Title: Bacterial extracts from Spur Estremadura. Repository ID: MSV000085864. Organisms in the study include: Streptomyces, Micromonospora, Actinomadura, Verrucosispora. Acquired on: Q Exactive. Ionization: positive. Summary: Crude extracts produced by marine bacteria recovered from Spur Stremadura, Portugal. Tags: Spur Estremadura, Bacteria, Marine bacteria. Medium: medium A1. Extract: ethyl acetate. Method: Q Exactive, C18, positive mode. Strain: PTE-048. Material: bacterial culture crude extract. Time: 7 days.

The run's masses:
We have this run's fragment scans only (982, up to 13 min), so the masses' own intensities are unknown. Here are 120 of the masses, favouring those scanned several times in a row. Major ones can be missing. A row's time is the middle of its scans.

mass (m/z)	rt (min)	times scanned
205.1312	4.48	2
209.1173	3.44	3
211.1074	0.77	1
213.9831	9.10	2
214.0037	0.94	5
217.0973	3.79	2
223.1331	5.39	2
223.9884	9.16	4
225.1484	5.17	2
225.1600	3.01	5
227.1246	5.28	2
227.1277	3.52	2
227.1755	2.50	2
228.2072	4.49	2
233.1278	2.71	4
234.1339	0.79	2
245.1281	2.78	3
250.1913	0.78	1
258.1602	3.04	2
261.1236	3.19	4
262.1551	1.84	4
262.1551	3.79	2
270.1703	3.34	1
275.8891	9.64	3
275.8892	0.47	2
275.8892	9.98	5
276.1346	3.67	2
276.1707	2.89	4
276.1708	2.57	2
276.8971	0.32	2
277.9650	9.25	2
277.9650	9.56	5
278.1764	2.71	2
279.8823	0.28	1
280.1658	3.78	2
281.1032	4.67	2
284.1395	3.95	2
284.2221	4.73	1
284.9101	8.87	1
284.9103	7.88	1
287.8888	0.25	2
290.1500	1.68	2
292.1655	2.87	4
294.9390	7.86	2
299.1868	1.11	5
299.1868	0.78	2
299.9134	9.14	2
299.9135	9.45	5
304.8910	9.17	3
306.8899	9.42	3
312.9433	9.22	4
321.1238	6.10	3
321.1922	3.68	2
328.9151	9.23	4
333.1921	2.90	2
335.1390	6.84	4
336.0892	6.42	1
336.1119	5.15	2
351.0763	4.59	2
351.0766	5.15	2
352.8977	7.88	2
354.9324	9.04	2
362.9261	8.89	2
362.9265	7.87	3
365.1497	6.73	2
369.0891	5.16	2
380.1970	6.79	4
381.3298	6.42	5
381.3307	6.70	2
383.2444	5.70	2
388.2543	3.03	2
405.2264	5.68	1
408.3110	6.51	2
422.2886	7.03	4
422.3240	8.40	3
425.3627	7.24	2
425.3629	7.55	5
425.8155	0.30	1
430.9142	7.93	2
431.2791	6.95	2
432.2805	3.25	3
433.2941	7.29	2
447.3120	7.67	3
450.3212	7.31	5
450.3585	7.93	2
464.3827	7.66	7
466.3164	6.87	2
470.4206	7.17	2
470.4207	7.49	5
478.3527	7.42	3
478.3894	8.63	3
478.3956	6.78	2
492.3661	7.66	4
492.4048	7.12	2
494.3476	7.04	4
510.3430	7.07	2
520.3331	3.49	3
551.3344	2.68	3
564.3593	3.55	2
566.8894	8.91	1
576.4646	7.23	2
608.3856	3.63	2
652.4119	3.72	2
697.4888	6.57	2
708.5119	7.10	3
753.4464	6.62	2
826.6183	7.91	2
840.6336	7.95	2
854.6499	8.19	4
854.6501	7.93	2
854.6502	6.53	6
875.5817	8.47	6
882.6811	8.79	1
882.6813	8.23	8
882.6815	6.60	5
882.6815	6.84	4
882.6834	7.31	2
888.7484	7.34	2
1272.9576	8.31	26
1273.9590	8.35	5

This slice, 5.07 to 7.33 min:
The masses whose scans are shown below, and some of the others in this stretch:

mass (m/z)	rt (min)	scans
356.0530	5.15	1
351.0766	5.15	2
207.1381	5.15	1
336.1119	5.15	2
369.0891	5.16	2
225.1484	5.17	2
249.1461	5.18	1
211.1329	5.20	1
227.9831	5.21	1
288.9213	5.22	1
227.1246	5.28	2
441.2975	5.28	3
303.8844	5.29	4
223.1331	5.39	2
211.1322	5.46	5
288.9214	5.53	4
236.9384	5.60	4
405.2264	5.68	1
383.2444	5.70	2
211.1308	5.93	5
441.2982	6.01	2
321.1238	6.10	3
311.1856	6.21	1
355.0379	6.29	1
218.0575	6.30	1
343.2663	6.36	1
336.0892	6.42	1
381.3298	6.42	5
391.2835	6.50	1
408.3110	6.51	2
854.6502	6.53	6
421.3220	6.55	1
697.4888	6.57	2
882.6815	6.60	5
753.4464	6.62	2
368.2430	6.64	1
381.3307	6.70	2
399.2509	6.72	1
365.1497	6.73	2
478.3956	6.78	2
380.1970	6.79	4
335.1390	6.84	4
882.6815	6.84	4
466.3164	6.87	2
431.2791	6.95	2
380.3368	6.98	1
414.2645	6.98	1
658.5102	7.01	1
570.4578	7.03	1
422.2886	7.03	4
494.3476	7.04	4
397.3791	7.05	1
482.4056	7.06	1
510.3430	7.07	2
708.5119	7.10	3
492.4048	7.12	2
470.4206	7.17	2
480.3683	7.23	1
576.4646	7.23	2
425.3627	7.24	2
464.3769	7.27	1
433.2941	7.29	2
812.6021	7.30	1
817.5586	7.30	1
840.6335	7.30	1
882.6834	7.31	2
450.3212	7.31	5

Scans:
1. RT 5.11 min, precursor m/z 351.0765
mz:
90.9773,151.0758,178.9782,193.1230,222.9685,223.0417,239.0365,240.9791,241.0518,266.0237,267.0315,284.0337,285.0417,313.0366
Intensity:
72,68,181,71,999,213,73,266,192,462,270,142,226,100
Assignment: Reads as iron adduct ion (FeC15H21NO5+). Confidence 0.78.

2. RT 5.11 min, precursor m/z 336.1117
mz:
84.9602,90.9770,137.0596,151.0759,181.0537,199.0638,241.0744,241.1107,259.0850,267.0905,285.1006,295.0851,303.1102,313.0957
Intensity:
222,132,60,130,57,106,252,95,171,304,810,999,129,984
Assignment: Reads as metal adduct ion. Confidence 0.50.

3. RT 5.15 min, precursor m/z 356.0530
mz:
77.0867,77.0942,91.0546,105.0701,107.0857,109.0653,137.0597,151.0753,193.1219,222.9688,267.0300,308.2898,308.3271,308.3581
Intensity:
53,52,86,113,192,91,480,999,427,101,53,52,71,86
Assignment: Small ions: 109.0653 C7H9O+, 107.0857 C8H11+, 105.0701 C8H9+, 91.0546 C7H7+.

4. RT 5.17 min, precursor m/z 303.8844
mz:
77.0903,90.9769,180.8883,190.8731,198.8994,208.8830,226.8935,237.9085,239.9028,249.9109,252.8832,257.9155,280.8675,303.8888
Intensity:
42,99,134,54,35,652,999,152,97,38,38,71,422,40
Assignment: Reads as inorganic or metal-containing ion. Confidence 0.80.

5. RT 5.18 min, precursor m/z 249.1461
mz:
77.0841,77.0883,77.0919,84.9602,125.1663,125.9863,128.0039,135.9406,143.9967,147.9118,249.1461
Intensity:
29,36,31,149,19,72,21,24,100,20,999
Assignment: Ion formula C13H22NaO3+; adduct and structure open. This ion alone may not settle the call.

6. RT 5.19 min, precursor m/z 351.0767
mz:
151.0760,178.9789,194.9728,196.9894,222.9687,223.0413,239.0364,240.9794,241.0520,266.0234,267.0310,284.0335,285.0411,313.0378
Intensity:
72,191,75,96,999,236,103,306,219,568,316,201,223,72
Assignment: Reads as iron adduct ion (FeC15H21NO5+). Confidence 0.78.

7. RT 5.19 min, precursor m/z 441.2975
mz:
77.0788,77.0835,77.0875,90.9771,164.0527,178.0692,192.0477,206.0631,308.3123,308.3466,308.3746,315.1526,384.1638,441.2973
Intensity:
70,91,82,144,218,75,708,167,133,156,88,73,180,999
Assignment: Tentative composition C26H42NaO4+. A better scan would help confirm this. Much of the strong signal is not assigned to this ion.

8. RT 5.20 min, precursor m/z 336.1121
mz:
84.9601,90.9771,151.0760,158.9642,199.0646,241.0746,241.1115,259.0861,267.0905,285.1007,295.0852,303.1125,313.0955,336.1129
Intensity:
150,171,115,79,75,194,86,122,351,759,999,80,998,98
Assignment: Reads as metal adduct ion. Confidence 0.50.

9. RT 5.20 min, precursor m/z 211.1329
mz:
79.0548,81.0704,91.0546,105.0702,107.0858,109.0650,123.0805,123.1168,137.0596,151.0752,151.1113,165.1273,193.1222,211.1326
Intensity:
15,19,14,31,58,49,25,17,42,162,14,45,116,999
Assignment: Ion formula C12H19O3+; adduct and structure open. A better scan would help confirm this. Confidence 0.90.
Peak assignments: m/z 79.0548 C6H7+ | m/z 81.0704 C6H9+ | m/z 91.0546 C7H7+ | m/z 105.0702 C8H9+ | m/z 107.0858 C8H11+ | m/z 109.0650 C7H9O+ | m/z 123.0805 C8H11O+ (C4H8O2 lost) | m/z 123.1168 C9H15+ (C3H4O3 lost) | m/z 137.0596 C8H9O2+ (C4H10O lost) | m/z 151.0752 C9H11O2+ (C3H8O lost) | m/z 151.1113 C10H15O+ (C2H4O2 lost) | m/z 165.1273 C11H17O+ (CH2O2 lost) | m/z 193.1222 C12H17O2+ (H2O lost) | m/z 211.1326 C12H19O3+ (precursor)

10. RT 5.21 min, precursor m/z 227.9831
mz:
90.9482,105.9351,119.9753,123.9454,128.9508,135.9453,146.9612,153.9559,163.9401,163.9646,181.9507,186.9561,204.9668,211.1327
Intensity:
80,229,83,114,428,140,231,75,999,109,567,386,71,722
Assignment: Reads as inorganic or metal-containing ion. Confidence 0.80.

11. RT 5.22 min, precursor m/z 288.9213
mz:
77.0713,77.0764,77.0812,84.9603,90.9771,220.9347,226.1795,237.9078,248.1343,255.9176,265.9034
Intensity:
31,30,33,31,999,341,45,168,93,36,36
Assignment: Reads as inorganic or metal-containing ion. Confidence 0.80.

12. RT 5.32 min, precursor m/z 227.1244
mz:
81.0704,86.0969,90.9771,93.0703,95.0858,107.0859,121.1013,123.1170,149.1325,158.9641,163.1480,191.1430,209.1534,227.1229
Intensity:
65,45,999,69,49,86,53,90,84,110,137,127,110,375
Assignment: Unassigned.

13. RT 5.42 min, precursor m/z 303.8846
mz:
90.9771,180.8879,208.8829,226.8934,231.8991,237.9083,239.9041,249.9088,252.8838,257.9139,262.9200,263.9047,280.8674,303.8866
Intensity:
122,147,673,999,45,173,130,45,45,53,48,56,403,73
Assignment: Reads as inorganic or metal-containing ion. Confidence 0.80.

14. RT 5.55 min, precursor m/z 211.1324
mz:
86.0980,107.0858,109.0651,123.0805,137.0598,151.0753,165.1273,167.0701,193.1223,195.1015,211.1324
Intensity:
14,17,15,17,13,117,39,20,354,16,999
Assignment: Neutral losses: H2O to 193.1223, CH2O2 to 165.1273. Small ions: 165.1273 C11H17O+. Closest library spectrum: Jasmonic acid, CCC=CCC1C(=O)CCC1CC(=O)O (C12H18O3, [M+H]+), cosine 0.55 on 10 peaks; too weak to name it.

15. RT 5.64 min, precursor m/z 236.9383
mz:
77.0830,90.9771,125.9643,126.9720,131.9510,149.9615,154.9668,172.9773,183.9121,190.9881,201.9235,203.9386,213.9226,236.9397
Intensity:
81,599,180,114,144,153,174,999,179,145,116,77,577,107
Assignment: Reads as inorganic or metal-containing ion. Confidence 0.80.

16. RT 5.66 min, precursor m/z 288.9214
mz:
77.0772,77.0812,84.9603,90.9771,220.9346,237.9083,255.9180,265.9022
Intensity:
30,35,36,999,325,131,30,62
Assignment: Reads as inorganic or metal-containing ion. Confidence 0.80.

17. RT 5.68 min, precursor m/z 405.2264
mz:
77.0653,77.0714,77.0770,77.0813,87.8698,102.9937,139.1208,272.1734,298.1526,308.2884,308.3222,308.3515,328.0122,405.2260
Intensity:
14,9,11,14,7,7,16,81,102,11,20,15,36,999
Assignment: Tentatively 1-benzyl-3-[6-(benzylcarbamoylamino)hexyl]urea, O=C(NCCCCCCNC(=O)NCc1ccccc1)NCc1ccccc1 (C22H30N4O2, [M+Na]+). Confidence 0.70. Class: Benzene and substituted derivatives. This ion alone may not settle the call.
Peak assignments: m/z 77.0714 C2H9N2O+ | m/z 139.1208 C6H16N2Na+ | m/z 272.1734 C14H23N3NaO+ | m/z 298.1526 C15H21N3NaO2+ | m/z 405.2260 C22H30N4NaO2+ (precursor)

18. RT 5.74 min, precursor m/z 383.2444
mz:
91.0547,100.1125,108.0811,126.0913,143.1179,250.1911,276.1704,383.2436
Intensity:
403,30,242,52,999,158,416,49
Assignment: Elutes with scan 17, and together they fit one molecule, C22H30N4O2, as [M+Na]+ there and [M+H]+ here. Likely 1-benzyl-3-[6-(benzylcarbamoylamino)hexyl]urea, O=C(NCCCCCCNC(=O)NCc1ccccc1)NCc1ccccc1 (C22H30N4O2, [M+H]+). Confidence 0.74. Class: Benzene and substituted derivatives.
Peak assignments: m/z 91.0547 C7H7+ benzyl/tropylium | m/z 108.0811 C7H10N+ | m/z 126.0913 C7H12NO+ | m/z 143.1179 C7H15N2O+ | m/z 250.1911 C14H24N3O+ | m/z 276.1704 C15H22N3O2+ | m/z 383.2436 C22H31N4O2+ (precursor)
Chance of each structure for C22H30N4O2 [M+H]+: 1-benzyl-3-[6-(benzylcarbamoylamino)hexyl]urea, O=C(NCCCCCCNC(=O)NCc1ccccc1)NCc1ccccc1 0.74 | not listed 0.26

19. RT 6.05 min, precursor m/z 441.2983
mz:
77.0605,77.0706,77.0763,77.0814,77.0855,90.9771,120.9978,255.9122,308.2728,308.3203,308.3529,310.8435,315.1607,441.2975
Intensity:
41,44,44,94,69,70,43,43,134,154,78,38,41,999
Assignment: Tentative composition C26H42NaO4+. A better scan would help confirm this.

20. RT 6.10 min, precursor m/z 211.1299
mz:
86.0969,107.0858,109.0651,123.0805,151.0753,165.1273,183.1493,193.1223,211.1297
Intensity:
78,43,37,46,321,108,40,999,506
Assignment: Unassigned.

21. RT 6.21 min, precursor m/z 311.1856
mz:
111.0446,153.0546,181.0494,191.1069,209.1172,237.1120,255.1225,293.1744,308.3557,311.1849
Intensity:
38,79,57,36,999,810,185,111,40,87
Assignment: Likely formula C17H26O5 ([M+H]+, ion C17H27O5+). Confidence 0.83.
Peak assignments: m/z 153.0546 C8H9O3+ | m/z 181.0494 C9H9O4+ | m/z 209.1172 C12H17O3+ | m/z 237.1120 C13H17O4+ (C4H10O lost) | m/z 255.1225 C13H19O5+ (C4H8 lost) | m/z 293.1744 C17H25O4+ (H2O lost) | m/z 311.1849 C17H27O5+ (precursor)

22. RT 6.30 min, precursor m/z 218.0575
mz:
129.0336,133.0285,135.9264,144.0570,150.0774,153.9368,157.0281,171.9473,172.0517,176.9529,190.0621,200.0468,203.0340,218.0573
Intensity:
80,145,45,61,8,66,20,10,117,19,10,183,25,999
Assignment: Neutral losses: H2O to 200.0468, CH2O2 to 172.0517, C2H2O3 to 144.0570.

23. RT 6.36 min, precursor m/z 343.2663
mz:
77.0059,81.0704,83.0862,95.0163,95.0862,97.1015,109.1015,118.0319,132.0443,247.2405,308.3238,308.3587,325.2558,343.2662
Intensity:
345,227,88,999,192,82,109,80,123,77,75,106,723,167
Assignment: Likely formula C20H38O2S ([M+H]+, ion C20H39O2S+). Confidence 0.74.
Peak assignments: m/z 77.0059 C2H5OS+ | m/z 81.0704 C6H9+ | m/z 83.0862 C6H11+ | m/z 95.0163 C2H7O2S+ | m/z 95.0862 C7H11+ | m/z 97.1015 C7H13+ | m/z 109.1015 C8H13+ | m/z 325.2558 C20H37OS+ (H2O lost) | m/z 343.2662 C20H39O2S+ (precursor)
Chance of each structure for C20H38O2S [M+H]+: CCCCCC=CCC=CCCCCCCCCS(=O)CCO (in silico) 0.18 | not listed 0.82

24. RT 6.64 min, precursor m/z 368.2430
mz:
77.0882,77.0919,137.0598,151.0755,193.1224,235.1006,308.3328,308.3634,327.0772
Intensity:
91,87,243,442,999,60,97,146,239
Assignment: Tentative composition C20H34NO5+. Confidence 0.90.
Peak assignments: m/z 137.0598 C8H9O2+ | m/z 151.0755 C9H11O2+ | m/z 193.1224 C12H17O2+

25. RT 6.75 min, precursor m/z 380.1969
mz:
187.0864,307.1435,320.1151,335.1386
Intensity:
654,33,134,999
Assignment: Likely formula C22H25N3O3 ([M+H]+, ion C22H26N3O3+).

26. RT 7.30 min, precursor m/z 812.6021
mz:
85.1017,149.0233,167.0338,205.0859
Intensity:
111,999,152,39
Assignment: Small ions: 149.0233 C8H5O3+, 85.1017 C6H13+. Commonly read as 149.0233 (phthalate), though other structures fit.

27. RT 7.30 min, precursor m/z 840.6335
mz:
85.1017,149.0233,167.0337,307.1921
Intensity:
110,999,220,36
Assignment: Small ions: 149.0233 C8H5O3+, 85.1017 C6H13+. Commonly read as 149.0233 (phthalate), though other structures fit.

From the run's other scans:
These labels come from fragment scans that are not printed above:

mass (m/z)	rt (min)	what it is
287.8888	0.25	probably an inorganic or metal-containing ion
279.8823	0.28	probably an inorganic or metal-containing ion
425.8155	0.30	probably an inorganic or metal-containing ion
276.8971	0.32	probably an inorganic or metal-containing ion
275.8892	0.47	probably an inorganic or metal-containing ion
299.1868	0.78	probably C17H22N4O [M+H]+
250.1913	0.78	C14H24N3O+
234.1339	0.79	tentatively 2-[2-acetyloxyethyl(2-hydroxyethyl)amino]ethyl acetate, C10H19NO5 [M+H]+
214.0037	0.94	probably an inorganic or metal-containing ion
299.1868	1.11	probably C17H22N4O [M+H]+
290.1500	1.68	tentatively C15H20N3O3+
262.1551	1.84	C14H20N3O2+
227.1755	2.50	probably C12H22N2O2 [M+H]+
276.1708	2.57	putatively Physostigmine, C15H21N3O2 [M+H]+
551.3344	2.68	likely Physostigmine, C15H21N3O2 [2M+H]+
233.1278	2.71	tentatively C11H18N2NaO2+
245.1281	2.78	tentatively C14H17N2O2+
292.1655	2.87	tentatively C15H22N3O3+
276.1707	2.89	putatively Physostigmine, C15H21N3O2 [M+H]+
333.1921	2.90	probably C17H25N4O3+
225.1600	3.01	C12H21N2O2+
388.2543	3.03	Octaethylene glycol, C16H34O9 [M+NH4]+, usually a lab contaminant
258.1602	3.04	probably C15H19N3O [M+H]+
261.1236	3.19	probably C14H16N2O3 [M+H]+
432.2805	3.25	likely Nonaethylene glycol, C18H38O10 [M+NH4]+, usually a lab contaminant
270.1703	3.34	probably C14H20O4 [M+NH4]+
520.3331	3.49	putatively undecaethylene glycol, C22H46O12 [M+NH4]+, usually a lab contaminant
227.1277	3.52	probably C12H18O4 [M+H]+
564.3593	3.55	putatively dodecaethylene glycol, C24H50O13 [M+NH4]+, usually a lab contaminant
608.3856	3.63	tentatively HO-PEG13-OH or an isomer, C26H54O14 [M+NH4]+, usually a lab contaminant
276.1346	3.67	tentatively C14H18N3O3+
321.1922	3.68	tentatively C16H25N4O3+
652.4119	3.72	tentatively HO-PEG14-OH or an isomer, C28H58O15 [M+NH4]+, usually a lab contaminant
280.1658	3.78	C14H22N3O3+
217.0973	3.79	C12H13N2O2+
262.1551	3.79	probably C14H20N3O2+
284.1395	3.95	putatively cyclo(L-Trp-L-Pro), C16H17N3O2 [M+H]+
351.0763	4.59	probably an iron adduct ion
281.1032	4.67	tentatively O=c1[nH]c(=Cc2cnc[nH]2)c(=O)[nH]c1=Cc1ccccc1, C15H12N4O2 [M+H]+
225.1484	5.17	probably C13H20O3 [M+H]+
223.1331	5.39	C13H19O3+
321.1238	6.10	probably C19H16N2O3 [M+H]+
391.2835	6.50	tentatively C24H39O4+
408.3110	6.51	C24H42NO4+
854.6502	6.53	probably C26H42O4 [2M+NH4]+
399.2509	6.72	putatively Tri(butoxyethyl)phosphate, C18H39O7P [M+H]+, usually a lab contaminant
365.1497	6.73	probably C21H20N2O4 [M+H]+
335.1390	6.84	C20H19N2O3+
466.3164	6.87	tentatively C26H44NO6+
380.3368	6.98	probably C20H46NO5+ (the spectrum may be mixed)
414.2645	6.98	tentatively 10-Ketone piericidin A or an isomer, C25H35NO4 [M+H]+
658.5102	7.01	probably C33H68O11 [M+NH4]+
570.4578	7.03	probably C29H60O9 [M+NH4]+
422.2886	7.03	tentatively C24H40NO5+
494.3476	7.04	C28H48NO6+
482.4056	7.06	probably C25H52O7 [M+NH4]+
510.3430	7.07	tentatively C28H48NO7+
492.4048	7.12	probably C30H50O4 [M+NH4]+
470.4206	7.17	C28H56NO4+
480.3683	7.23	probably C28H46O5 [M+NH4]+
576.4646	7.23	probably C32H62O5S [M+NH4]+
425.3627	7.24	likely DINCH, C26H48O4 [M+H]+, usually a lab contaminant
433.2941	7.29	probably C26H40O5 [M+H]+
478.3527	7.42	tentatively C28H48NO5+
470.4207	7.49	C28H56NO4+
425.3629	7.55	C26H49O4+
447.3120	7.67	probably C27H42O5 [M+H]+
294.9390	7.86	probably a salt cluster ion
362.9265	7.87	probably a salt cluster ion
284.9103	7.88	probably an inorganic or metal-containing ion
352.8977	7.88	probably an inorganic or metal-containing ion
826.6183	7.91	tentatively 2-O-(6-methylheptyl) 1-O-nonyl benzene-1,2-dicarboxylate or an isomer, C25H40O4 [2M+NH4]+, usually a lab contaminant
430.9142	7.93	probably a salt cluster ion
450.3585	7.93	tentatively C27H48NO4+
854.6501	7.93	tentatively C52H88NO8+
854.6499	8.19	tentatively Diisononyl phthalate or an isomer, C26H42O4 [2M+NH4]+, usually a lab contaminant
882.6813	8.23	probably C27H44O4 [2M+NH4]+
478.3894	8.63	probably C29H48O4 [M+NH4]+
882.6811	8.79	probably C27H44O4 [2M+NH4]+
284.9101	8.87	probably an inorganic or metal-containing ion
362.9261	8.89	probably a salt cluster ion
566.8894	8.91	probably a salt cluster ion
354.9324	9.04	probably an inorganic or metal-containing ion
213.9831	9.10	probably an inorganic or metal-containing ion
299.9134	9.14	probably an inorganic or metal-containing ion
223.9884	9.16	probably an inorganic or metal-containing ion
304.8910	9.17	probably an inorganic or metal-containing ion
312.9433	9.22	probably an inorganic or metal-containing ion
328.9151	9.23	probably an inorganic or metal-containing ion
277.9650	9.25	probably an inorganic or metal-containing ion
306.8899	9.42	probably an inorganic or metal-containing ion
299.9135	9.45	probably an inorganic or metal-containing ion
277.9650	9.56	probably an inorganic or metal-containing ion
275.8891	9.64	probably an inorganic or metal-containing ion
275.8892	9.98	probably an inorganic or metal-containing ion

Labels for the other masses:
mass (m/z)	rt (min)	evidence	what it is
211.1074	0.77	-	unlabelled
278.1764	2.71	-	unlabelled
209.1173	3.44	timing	probably [M+H-H2O]+ of the molecule that gives 227.1277 (C12H18O4)
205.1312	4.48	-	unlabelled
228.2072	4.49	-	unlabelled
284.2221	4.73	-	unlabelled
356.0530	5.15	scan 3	unlabelled
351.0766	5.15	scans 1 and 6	probably an iron adduct ion
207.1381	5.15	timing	probably [M+H-H2O]+ of the molecule that gives 225.1484 (C13H20O3)
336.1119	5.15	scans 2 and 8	probably a metal adduct ion
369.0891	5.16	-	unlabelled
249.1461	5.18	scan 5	probably C13H22NaO3+
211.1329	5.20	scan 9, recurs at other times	probably C12H19O3+ (perhaps background, or a peak's tail)
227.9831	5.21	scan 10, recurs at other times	probably an inorganic or metal-containing ion (perhaps background, or a peak's tail)
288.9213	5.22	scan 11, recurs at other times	probably an inorganic or metal-containing ion (perhaps background, or a peak's tail)
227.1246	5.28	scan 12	unlabelled
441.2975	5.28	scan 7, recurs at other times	tentatively C26H42NaO4+ (the spectrum may be mixed) (perhaps background, or a peak's tail)
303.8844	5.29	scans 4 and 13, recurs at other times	probably an inorganic or metal-containing ion (perhaps background, or a peak's tail)
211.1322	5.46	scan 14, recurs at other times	unlabelled (perhaps background, or a peak's tail)
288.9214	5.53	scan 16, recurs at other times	probably an inorganic or metal-containing ion (perhaps background, or a peak's tail)
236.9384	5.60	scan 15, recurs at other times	probably an inorganic or metal-containing ion (perhaps background, or a peak's tail)
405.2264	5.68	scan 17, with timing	probably [M+Na]+ of the molecule that gives 383.2444 (C22H30N4O2), usually a lab contaminant
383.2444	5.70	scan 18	likely 1-benzyl-3-[6-(benzylcarbamoylamino)hexyl]urea, C22H30N4O2 [M+H]+, usually a lab contaminant
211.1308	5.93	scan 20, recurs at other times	unlabelled (perhaps background, or a peak's tail)
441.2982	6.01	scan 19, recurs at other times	tentatively C26H42NaO4+ (perhaps background, or a peak's tail)
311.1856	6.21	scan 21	probably C17H26O5 [M+H]+
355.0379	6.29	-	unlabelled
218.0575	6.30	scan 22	unlabelled
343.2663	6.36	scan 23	probably C20H38O2S [M+H]+
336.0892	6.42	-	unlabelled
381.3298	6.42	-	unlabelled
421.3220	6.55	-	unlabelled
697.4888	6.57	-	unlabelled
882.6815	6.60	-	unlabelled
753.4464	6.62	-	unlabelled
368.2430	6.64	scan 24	tentatively C20H34NO5+
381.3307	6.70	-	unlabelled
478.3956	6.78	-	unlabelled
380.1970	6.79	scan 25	probably C22H25N3O3 [M+H]+
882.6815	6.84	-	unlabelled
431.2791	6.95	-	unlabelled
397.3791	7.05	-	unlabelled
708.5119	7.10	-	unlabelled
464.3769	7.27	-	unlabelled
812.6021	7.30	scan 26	unlabelled
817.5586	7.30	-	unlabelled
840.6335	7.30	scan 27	unlabelled
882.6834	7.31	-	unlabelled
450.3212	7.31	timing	probably [M+NH4]+ of the molecule that gives 433.2941 (C26H40O5)
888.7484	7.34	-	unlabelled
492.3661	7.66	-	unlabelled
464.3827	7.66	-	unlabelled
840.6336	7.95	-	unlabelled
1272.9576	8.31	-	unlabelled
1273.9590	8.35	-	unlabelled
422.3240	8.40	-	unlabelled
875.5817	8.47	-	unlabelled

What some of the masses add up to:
- At 3.52 min, 2 masses probably come from one molecule, C12H18O4: 227.1277 [M+H]+ and 209.1173 [M+H-H2O]+.
- At 5.17 min, 2 masses probably come from one molecule, C13H20O3: 225.1484 [M+H]+ and 207.1381 [M+H-H2O]+.
- At 5.70 min, 2 masses probably come from one molecule, likely 1-benzyl-3-[6-(benzylcarbamoylamino)hexyl]urea (C22H30N4O2), usually a lab contaminant: 383.2444 [M+H]+ and 405.2264 [M+Na]+.
- At 7.29 min, 2 masses probably come from one molecule, C26H40O5: 433.2941 [M+H]+ and 450.3212 [M+NH4]+.